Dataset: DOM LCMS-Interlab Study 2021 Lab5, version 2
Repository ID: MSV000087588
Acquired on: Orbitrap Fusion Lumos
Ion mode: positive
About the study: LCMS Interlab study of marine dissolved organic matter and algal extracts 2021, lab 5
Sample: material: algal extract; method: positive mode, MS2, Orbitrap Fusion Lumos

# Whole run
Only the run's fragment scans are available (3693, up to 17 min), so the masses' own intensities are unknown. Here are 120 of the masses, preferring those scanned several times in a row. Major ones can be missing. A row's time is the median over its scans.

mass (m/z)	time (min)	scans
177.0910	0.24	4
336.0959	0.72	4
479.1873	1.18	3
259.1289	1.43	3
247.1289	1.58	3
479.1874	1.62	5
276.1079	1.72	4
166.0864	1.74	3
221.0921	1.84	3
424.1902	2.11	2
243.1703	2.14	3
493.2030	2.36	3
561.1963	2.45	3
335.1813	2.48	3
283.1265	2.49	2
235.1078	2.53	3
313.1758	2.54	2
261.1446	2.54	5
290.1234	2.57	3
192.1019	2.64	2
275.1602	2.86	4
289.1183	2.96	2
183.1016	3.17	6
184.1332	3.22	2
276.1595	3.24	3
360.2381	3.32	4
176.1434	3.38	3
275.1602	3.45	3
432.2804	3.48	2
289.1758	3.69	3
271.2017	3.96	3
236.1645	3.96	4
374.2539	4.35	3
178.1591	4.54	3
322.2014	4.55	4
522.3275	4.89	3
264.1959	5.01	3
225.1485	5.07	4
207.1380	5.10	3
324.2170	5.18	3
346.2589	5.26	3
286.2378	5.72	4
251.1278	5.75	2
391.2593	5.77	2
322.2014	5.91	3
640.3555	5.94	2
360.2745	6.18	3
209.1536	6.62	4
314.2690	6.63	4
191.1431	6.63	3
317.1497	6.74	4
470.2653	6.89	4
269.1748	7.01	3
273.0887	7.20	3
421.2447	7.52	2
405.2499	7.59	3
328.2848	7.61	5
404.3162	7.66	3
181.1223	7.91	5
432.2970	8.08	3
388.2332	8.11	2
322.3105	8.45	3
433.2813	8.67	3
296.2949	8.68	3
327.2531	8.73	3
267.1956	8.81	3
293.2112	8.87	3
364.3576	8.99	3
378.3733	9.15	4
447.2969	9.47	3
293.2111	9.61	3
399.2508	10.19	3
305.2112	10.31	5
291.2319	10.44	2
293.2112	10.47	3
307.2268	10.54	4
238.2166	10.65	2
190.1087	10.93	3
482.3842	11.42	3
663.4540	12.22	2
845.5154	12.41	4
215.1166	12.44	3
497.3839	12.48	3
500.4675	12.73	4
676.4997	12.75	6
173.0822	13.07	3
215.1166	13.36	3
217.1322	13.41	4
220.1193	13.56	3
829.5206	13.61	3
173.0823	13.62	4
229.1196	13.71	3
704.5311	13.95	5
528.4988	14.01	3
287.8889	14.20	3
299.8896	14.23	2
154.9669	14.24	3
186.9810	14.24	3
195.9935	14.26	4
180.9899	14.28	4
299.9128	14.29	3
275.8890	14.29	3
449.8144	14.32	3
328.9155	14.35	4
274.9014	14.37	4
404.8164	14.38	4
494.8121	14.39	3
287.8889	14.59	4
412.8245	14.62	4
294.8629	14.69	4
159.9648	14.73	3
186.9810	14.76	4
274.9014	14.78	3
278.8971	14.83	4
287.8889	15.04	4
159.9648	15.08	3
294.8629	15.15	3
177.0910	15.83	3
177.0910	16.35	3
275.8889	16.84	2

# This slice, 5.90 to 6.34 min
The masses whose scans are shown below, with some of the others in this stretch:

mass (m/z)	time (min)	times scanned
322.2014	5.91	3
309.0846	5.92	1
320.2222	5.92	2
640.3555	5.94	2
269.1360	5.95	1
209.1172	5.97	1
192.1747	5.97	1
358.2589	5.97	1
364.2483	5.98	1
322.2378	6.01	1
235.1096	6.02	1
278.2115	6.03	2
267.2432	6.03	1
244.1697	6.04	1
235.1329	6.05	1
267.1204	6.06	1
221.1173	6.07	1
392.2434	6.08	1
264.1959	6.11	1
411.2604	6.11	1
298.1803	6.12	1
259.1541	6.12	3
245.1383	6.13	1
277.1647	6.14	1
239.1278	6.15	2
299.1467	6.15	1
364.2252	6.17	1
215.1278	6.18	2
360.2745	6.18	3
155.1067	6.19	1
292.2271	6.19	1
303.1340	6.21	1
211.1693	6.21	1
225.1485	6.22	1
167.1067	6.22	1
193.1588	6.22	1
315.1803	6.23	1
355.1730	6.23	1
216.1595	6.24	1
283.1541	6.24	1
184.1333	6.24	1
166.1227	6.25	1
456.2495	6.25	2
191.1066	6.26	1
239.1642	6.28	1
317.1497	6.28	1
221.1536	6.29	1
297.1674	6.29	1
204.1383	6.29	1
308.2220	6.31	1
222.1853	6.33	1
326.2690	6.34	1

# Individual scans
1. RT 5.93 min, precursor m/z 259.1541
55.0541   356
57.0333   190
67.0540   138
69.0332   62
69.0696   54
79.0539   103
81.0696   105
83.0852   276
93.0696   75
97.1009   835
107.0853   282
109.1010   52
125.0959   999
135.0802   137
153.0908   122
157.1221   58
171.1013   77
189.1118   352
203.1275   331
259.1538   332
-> Likely formula C13H22O5 ([M+H]+, ion C13H23O5+). Class: Fatty Acyls.
Annotated peaks:
  259.1538 C13H23O5+ precursor
  203.1275 C10H19O4+ loss of C3H4O
  189.1118 C9H17O4+ loss of C4H6O
  171.1013 C9H15O3+ loss of C4H8O2
  157.1221 C9H17O2+
  153.0908 C9H13O2+
  135.0802 C9H11O+
  125.0959 C8H13O+
  109.1010 C8H13+
  107.0853 C8H11+
  97.1009 C7H13+
  93.0696 C7H9+
  83.0852 C6H11+
  81.0696 C6H9+
  79.0539 C6H7+
  69.0696 C5H9+
  69.0332 C4H5O+
  67.0540 C5H7+
  57.0333 C3H5O+
  55.0541 C4H7+
Ranked candidates for C13H22O5 [M+H]+:
  COC(=O)CCCCCCCC(=O)OCC1CO1 (in silico), p=5%
  9-[(3-methyloxiran-2-yl)methoxy]-9-oxononanoic acid, CC1OC1COC(=O)CCCCCCCC(=O)O, p=4%
  10-(oxiran-2-ylmethoxy)-10-oxodecanoic acid, O=C(O)CCCCCCCCC(=O)OCC1CO1, p=3%
  other, p=88%

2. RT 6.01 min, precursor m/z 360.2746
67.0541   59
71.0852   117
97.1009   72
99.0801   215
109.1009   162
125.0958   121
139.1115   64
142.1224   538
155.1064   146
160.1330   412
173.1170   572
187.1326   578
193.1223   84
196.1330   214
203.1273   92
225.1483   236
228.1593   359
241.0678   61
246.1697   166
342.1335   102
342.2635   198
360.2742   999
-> Likely formula C19H37NO5 ([M+H]+, ion C19H38NO5+). Class: Fatty Acyls.
Annotated peaks:
  360.2742 C19H38NO5+ precursor
  342.2635 C19H36NO4+ loss of H2O
  246.1697 C12H24NO4+
  228.1593 C12H22NO3+
  203.1273 C10H19O4+
  196.1330 C11H18NO2+
  193.1223 C12H17O2+
  187.1326 C10H19O3+
  173.1170 C9H17O3+
  160.1330 C8H18NO2+
  155.1064 C9H15O2+
  142.1224 C8H16NO+
  139.1115 C9H15O+
  125.0958 C8H13O+
  109.1009 C8H13+
  99.0801 C6H11O+
  97.1009 C7H13+
  71.0852 C5H11+
  67.0541 C5H7+

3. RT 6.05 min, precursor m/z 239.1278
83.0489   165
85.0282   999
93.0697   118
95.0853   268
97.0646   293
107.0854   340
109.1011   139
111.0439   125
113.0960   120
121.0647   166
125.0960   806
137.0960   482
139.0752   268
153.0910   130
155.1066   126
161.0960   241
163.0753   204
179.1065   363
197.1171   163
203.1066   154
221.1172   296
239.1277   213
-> Likely formula C13H18O4 ([M+H]+, ion C13H19O4+).
Annotated peaks:
  239.1277 C13H19O4+ precursor
  221.1172 C13H17O3+ loss of H2O
  203.1066 C13H15O2+ loss of 2 H2O
  197.1171 C11H17O3+ loss of C2H2O
  179.1065 C11H15O2+ loss of C2H4O2
  163.0753 C10H11O2+ loss of C3H8O2
  161.0960 C11H13O+ loss of C2H6O3
  155.1066 C9H15O2+ loss of C4H4O2
  153.0910 C9H13O2+ loss of C4H6O2
  139.0752 C8H11O2+
  137.0960 C9H13O+
  125.0960 C8H13O+
  121.0647 C8H9O+
  113.0960 C7H13O+
  111.0439 C6H7O2+
  109.1011 C8H13+
  107.0854 C8H11+
  97.0646 C6H9O+
  95.0853 C7H11+
  93.0697 C7H9+
  85.0282 C4H5O2+
  83.0489 C5H7O+

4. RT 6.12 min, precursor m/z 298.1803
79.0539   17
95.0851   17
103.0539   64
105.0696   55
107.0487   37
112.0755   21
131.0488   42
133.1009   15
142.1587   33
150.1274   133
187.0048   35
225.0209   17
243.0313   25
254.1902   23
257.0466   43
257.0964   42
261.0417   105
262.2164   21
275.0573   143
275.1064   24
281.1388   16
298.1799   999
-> Ion formula probably C19H24NO2+.

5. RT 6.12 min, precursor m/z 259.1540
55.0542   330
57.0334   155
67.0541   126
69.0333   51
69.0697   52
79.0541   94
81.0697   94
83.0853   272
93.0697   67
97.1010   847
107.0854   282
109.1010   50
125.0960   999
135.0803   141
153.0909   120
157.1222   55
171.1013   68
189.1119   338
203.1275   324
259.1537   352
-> Ion formula C13H23O5+; adduct and structure open. Class: Fatty Acyls. May be an in-source fragment.
Annotated peaks:
  259.1537 C13H23O5+ precursor
  203.1275 C10H19O4+ loss of C3H4O
  189.1119 C9H17O4+ loss of C4H6O
  171.1013 C9H15O3+ loss of C4H8O2
  157.1222 C9H17O2+
  153.0909 C9H13O2+
  135.0803 C9H11O+
  125.0960 C8H13O+
  109.1010 C8H13+
  107.0854 C8H11+
  97.1010 C7H13+
  93.0697 C7H9+
  83.0853 C6H11+
  81.0697 C6H9+
  79.0541 C6H7+
  69.0697 C5H9+
  69.0333 C4H5O+
  67.0541 C5H7+
  57.0334 C3H5O+
  55.0542 C4H7+

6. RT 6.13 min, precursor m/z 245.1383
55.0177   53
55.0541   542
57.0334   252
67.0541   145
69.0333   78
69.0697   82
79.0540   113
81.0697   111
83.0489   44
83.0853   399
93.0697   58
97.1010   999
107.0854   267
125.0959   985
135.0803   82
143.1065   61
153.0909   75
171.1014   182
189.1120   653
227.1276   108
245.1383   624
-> Ion formula C12H21O5+; adduct and structure open.
Annotated peaks:
  245.1383 C12H21O5+ precursor
  227.1276 C12H19O4+ loss of H2O
  189.1120 C9H17O4+ loss of C3H4O
  171.1014 C9H15O3+ loss of C3H6O2
  153.0909 C9H13O2+ loss of C3H8O3
  143.1065 C8H15O2+
  135.0803 C9H11O+
  125.0959 C8H13O+
  107.0854 C8H11+
  97.1010 C7H13+
  93.0697 C7H9+
  83.0853 C6H11+
  83.0489 C5H7O+
  81.0697 C6H9+
  79.0540 C6H7+
  69.0697 C5H9+
  69.0333 C4H5O+
  67.0541 C5H7+
  57.0334 C3H5O+
  55.0541 C4H7+
  55.0177 C3H3O+

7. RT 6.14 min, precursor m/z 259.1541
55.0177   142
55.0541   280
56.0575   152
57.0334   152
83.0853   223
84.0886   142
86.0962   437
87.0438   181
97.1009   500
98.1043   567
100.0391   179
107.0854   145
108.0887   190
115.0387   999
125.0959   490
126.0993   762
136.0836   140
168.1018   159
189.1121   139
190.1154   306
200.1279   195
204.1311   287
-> Mass differences fit C6H10O5 to 97.1009. Small ions: 125.0959 C8H13O+, 115.0387 C5H7O3+, 107.0854 C8H11+, 97.1009 C7H13+, 87.0438 C4H7O2+, 86.0962 C5H12N+, 83.0853 C6H11+, 57.0334 C3H5O+, 55.0541 C4H7+, 55.0177 C3H3O+. Possible markers: 86.0962 (leucine or isoleucine immonium). No confident formula. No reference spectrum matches.

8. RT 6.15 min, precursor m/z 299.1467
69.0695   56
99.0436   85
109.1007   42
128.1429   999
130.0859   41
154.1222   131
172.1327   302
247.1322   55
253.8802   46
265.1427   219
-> Ion formula C13H24NaO6+; adduct and structure open. This ion alone may not settle the call. Much of the strong signal is not assigned to this ion.

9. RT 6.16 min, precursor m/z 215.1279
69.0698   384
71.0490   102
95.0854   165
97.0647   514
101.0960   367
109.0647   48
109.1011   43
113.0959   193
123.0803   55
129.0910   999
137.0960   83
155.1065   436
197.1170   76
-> Ion formula C11H19O4+; adduct and structure open.
Annotated peaks:
  197.1170 C11H17O3+ loss of H2O
  155.1065 C9H15O2+ loss of C2H4O2
  137.0960 C9H13O+ loss of C2H6O3
  129.0910 C7H13O2+ loss of C4H6O2
  123.0803 C8H11O+ loss of C3H8O3
  113.0959 C7H13O+
  109.1011 C8H13+
  109.0647 C7H9O+
  101.0960 C6H13O+
  97.0647 C6H9O+
  95.0854 C7H11+
  71.0490 C4H7O+
  69.0698 C5H9+

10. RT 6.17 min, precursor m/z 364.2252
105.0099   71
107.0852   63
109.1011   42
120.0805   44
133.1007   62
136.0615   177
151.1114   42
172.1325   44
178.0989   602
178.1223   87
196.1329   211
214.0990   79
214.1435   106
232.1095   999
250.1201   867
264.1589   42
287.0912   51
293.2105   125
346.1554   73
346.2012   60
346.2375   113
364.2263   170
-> Small ions: 136.0615 C5H6N5+, 133.1007 C10H13+, 107.0852 C8H11+. Possible markers: 136.0615 (protonated adenine). No confident formula. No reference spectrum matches.

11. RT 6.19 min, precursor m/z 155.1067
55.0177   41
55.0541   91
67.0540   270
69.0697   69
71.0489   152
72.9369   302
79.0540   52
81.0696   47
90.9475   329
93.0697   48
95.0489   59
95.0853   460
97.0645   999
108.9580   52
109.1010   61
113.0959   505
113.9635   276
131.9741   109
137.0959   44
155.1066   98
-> Likely formula C9H14O2 ([M+H]+, ion C9H15O2+).
Annotated peaks:
  155.1066 C9H15O2+ precursor
  137.0959 C9H13O+ loss of H2O
  113.0959 C7H13O+ loss of C2H2O
  109.1010 C8H13+ loss of CH2O2
  97.0645 C6H9O+ loss of C3H6O
  95.0853 C7H11+ loss of C2H4O2
  95.0489 C6H7O+ loss of C3H8O
  93.0697 C7H9+ loss of C2H6O2
  81.0696 C6H9+ loss of C3H6O2
  79.0540 C6H7+ loss of C3H8O2
  71.0489 C4H7O+ loss of C5H8O
  69.0697 C5H9+ loss of C4H6O2
  67.0540 C5H7+ loss of C4H8O2
  55.0541 C4H7+
  55.0177 C3H3O+
Ranked candidates for C9H14O2 [M+H]+:
  non-7-ene-2,4-dione, CC=CCCC(=O)CC(C)=O, p=19%
  4-methyloct-3-ene-2,7-dione, CC(=O)C=C(C)CCC(C)=O, p=11%
  3-ethylideneheptane-2,6-dione, CC=C(CCC(C)=O)C(C)=O, p=8%
  other, p=62%

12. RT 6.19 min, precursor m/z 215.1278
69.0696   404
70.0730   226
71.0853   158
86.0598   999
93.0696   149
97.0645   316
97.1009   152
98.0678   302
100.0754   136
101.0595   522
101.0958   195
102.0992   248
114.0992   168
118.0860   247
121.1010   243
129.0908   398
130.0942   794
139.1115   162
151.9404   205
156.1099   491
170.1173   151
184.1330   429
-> Ion formula C11H19O4+; adduct and structure open. This scan alone may not settle the call. Much of the strong signal is not assigned to this ion.

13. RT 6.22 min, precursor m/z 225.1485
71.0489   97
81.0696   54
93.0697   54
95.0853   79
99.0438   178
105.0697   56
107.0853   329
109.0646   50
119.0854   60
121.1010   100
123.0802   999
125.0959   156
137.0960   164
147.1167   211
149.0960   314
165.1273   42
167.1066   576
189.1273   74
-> Ion formula C13H21O3+; adduct and structure open.
Annotated peaks:
  189.1273 C13H17O+ loss of 2 H2O
  167.1066 C10H15O2+ loss of C3H6O
  165.1273 C11H17O+ loss of C2H4O2
  149.0960 C10H13O+ loss of C3H8O2
  147.1167 C11H15+ loss of C2H6O3
  137.0960 C9H13O+ loss of C4H8O2
  125.0959 C8H13O+
  123.0802 C8H11O+
  121.1010 C9H13+
  119.0854 C9H11+
  109.0646 C7H9O+
  107.0853 C8H11+
  105.0697 C8H9+
  99.0438 C5H7O2+
  95.0853 C7H11+
  93.0697 C7H9+
  81.0696 C6H9+
  71.0489 C4H7O+

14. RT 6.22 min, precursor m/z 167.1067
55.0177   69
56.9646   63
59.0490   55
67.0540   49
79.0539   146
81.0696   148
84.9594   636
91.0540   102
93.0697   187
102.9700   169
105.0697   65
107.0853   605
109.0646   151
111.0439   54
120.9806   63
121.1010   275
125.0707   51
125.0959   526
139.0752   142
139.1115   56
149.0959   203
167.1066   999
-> Ion formula C10H15O2+; adduct and structure open.
Annotated peaks:
  167.1066 C10H15O2+ precursor
  149.0959 C10H13O+ loss of H2O
  139.1115 C9H15O+ loss of CO
  139.0752 C8H11O2+ loss of C2H4
  125.0959 C8H13O+ loss of C2H2O
  121.1010 C9H13+ loss of CH2O2
  111.0439 C6H7O2+ loss of C4H8
  109.0646 C7H9O+ loss of C3H6O
  107.0853 C8H11+ loss of C2H4O2
  105.0697 C8H9+ loss of C2H6O2
  93.0697 C7H9+ loss of C3H6O2
  91.0540 C7H7+ loss of C3H8O2
  81.0696 C6H9+ loss of C4H6O2
  79.0539 C6H7+ loss of C4H8O2
  67.0540 C5H7+
  59.0490 C3H7O+
  55.0177 C3H3O+

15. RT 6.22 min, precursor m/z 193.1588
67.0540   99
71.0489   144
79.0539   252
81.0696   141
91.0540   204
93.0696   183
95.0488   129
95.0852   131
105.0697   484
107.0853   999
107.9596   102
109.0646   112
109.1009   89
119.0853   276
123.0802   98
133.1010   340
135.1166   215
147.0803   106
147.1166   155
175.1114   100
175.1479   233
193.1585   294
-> Ion formula C13H21O+; adduct and structure open.
Annotated peaks:
  193.1585 C13H21O+ precursor
  175.1479 C13H19+ loss of H2O
  147.1166 C11H15+ loss of C2H6O
  135.1166 C10H15+ loss of C3H6O
  133.1010 C10H13+ loss of C3H8O
  123.0802 C8H11O+ loss of C5H10
  119.0853 C9H11+ loss of C4H10O
  109.1009 C8H13+ loss of C5H8O
  109.0646 C7H9O+ loss of C6H12
  107.0853 C8H11+ loss of C5H10O
  105.0697 C8H9+ loss of C5H12O
  95.0852 C7H11+ loss of C6H10O
  95.0488 C6H7O+ loss of C7H14
  93.0696 C7H9+
  91.0540 C7H7+
  81.0696 C6H9+
  79.0539 C6H7+
  71.0489 C4H7O+
  67.0540 C5H7+

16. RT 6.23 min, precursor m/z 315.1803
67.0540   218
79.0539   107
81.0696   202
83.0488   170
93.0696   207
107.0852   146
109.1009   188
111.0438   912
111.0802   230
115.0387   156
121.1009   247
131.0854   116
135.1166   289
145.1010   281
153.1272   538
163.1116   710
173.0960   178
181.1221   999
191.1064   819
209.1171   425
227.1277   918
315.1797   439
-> Ion formula probably C16H27O6+.
Annotated peaks:
  315.1797 C16H27O6+ precursor
  227.1277 C12H19O4+ loss of C4H8O2
  209.1171 C12H17O3+
  181.1221 C11H17O2+
  173.0960 C12H13O+
  163.1116 C11H15O+
  153.1272 C10H17O+
  145.1010 C11H13+
  135.1166 C10H15+
  131.0854 C10H11+
  121.1009 C9H13+
  115.0387 C5H7O3+
  111.0802 C7H11O+
  111.0438 C6H7O2+
  109.1009 C8H13+
  107.0852 C8H11+
  93.0696 C7H9+
  83.0488 C5H7O+
  81.0696 C6H9+
  79.0539 C6H7+
  67.0540 C5H7+

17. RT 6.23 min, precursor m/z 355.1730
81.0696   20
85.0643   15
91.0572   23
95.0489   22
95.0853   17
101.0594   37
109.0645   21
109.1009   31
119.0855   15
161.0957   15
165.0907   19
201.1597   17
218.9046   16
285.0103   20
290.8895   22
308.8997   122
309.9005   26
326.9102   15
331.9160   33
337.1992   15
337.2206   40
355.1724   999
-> Small ions: 165.0907 C10H13O2+, 119.0855 C9H11+, 109.1009 C8H13+, 109.0645 C7H9O+, 101.0594 C5H9O2+, 95.0853 C7H11+, 95.0489 C6H7O+, 85.0643 C5H9O+, 81.0696 C6H9+. No confident formula. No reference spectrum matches.

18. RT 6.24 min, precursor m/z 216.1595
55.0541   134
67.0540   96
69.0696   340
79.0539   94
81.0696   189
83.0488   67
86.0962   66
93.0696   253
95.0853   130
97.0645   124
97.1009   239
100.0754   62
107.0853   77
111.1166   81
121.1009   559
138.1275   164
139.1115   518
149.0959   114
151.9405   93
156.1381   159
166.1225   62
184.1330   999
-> Likely formula C11H21NO3 ([M+H]+, ion C11H22NO3+). Class: Fatty Acyls.
Annotated peaks:
  184.1330 C10H18NO2+ loss of CH4O
  166.1225 C10H16NO+
  156.1381 C9H18NO+ loss of C2H4O2
  149.0959 C10H13O+
  139.1115 C9H15O+ loss of C2H7NO2
  138.1275 C9H16N+ loss of C2H6O3
  121.1009 C9H13+
  111.1166 C8H15+
  107.0853 C8H11+
  100.0754 C5H10NO+
  97.1009 C7H13+
  97.0645 C6H9O+
  95.0853 C7H11+
  93.0696 C7H9+
  86.0962 C5H12N+
  83.0488 C5H7O+
  81.0696 C6H9+
  79.0539 C6H7+
  69.0696 C5H9+
  67.0540 C5H7+
  55.0541 C4H7+

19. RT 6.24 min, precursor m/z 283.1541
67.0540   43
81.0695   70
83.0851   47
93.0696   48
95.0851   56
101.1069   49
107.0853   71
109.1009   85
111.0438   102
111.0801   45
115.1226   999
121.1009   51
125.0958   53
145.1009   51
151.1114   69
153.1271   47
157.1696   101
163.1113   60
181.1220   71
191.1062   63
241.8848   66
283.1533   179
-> Ion formula probably C15H23O5+. Much of the strong signal is not assigned to this ion.

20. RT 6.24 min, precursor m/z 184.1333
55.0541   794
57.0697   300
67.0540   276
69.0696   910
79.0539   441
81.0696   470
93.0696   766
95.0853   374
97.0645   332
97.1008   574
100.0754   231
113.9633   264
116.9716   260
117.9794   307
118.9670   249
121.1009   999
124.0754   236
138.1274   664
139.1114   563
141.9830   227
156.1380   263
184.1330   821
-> Ion formula C10H18NO2+; adduct and structure open.
Annotated peaks:
  184.1330 C10H18NO2+ precursor
  156.1380 C9H18NO+ loss of CO
  139.1114 C9H15O+ loss of CH3NO
  138.1274 C9H16N+ loss of CH2O2
  124.0754 C7H10NO+ loss of C3H8O
  121.1009 C9H13+ loss of CH5NO2
  100.0754 C5H10NO+ loss of C5H8O
  97.1008 C7H13+ loss of C3H5NO2
  97.0645 C6H9O+ loss of C4H9NO
  95.0853 C7H11+ loss of C3H7NO2
  93.0696 C7H9+ loss of C3H9NO2
  81.0696 C6H9+
  79.0539 C6H7+
  69.0696 C5H9+
  67.0540 C5H7+
  57.0697 C4H9+
  55.0541 C4H7+

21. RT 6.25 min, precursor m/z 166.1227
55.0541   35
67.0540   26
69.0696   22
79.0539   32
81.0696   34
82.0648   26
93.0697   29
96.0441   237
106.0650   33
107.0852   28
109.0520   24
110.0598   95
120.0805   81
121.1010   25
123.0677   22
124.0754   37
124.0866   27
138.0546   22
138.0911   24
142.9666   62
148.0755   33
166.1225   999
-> Ion formula C10H16NO+; adduct and structure open.
Annotated peaks:
  166.1225 C10H16NO+ precursor
  138.0911 C8H12NO+ loss of C2H4
  124.0754 C7H10NO+ loss of C3H6
  121.1010 C9H13+ loss of CH3NO
  120.0805 C8H10N+ loss of C2H6O
  110.0598 C6H8NO+ loss of C4H8
  109.0520 C6H7NO+•
  107.0852 C8H11+ loss of C2H5NO
  106.0650 C7H8N+ loss of C3H8O
  96.0441 C5H6NO+ loss of C5H10
  93.0697 C7H9+ loss of C3H7NO
  82.0648 C5H8N+ loss of C5H8O
  81.0696 C6H9+ loss of C4H7NO
  79.0539 C6H7+ loss of C4H9NO
  69.0696 C5H9+ loss of C5H7NO
  67.0540 C5H7+ loss of C5H9NO
  55.0541 C4H7+

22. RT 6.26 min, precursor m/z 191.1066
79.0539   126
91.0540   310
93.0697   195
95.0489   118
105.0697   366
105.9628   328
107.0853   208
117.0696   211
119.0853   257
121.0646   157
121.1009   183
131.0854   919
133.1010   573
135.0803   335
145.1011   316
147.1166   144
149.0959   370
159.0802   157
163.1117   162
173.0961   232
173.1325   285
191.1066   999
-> Ion formula C12H15O2+; adduct and structure open.
Annotated peaks:
  191.1066 C12H15O2+ precursor
  173.0961 C12H13O+ loss of H2O
  163.1117 C11H15O+ loss of CO
  159.0802 C11H11O+ loss of CH4O
  149.0959 C10H13O+ loss of C2H2O
  147.1166 C11H15+ loss of CO2
  145.1011 C11H13+ loss of CH2O2
  135.0803 C9H11O+ loss of C3H4O
  133.1010 C10H13+ loss of C2H2O2
  131.0854 C10H11+ loss of C2H4O2
  121.1009 C9H13+ loss of C3H2O2
  121.0646 C8H9O+ loss of C4H6O
  119.0853 C9H11+ loss of C3H4O2
  117.0696 C9H9+ loss of C3H6O2
  107.0853 C8H11+ loss of C4H4O2
  105.0697 C8H9+ loss of C4H6O2
  95.0489 C6H7O+ loss of C6H8O
  93.0697 C7H9+ loss of C5H6O2
  91.0540 C7H7+
  79.0539 C6H7+

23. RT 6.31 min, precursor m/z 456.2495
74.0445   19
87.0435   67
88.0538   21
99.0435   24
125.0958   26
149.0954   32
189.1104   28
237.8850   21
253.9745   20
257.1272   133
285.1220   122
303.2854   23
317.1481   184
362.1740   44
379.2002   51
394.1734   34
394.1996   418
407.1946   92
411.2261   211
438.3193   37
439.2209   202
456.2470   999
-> Ion formula C25H34N3O5+; adduct and structure open.
Annotated peaks:
  456.2470 C25H34N3O5+ precursor
  439.2209 C25H31N2O5+ loss of NH3
  411.2261 C24H31N2O4+ loss of CH3NO
  407.1946 C24H27N2O4+
  394.1996 C24H28NO4+ loss of CH6N2O
  379.2002 C23H27N2O3+ loss of C2H7NO2
  362.1740 C23H24NO3+
  317.1481 C17H21N2O4+
  285.1220 C16H17N2O3+
  257.1272 C15H17N2O2+
  149.0954 C10H13O+
  125.0958 C8H13O+
  99.0435 C5H7O2+
  87.0435 C4H7O2+

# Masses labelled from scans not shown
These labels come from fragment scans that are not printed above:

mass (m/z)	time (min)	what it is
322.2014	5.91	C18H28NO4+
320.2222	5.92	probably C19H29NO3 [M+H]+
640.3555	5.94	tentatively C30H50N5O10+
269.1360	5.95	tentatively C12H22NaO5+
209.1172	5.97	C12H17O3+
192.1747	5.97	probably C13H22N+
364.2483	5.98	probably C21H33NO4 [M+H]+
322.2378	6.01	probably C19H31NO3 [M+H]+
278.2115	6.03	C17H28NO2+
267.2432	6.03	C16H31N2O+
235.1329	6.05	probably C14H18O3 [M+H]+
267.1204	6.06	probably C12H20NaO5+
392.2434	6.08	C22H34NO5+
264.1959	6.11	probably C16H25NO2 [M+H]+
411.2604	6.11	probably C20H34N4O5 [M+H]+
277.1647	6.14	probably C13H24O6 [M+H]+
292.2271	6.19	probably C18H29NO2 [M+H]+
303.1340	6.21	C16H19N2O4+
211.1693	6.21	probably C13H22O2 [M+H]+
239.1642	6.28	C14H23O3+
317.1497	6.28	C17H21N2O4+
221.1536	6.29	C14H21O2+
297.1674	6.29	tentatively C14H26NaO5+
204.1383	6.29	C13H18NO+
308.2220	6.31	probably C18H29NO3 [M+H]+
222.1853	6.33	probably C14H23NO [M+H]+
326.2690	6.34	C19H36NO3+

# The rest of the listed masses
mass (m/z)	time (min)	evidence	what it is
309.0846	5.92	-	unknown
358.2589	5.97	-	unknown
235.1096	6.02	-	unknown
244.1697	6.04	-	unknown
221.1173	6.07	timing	probably [M+H-H2O]+ of the molecule that gives 239.1278 (C13H18O4)
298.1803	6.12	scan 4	tentatively C19H24NO2+
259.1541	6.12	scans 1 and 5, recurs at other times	probably C13H22O5 [M+H]+ (perhaps background, or a peak's tail)
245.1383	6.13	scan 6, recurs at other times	C12H21O5+ (perhaps background, or a peak's tail)
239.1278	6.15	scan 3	probably C13H18O4 [M+H]+
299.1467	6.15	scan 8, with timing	probably [M+Na]+ of the molecule that gives 277.1647 (C13H24O6)
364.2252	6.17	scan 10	unknown
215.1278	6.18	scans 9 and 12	C11H19O4+
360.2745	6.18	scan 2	probably C19H37NO5 [M+H]+
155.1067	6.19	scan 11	probably C9H14O2 [M+H]+
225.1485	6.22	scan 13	C13H21O3+
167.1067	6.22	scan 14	C10H15O2+
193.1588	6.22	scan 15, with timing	probably [M+H-H2O]+ of the molecule that gives 211.1693 (C13H22O2)
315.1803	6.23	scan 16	tentatively C16H27O6+
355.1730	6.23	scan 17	unknown
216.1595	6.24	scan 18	probably C11H21NO3 [M+H]+
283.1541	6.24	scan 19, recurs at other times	tentatively C15H23O5+ (the spectrum may be mixed) (perhaps background, or a peak's tail)
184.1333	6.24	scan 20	C10H18NO2+
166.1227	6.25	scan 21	C10H16NO+
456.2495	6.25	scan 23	C25H34N3O5+
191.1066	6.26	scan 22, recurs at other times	C12H15O2+ (perhaps background, or a peak's tail)

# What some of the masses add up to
- At 6.14 min, 2 masses probably come from one molecule, C13H24O6: 277.1647 [M+H]+ and 299.1467 [M+Na]+.
- At 6.15 min, 2 masses probably come from one molecule, C13H18O4: 239.1278 [M+H]+ and 221.1173 [M+H-H2O]+.
- At 6.21 min, 2 masses probably come from one molecule, C13H22O2: 211.1693 [M+H]+ and 193.1588 [M+H-H2O]+.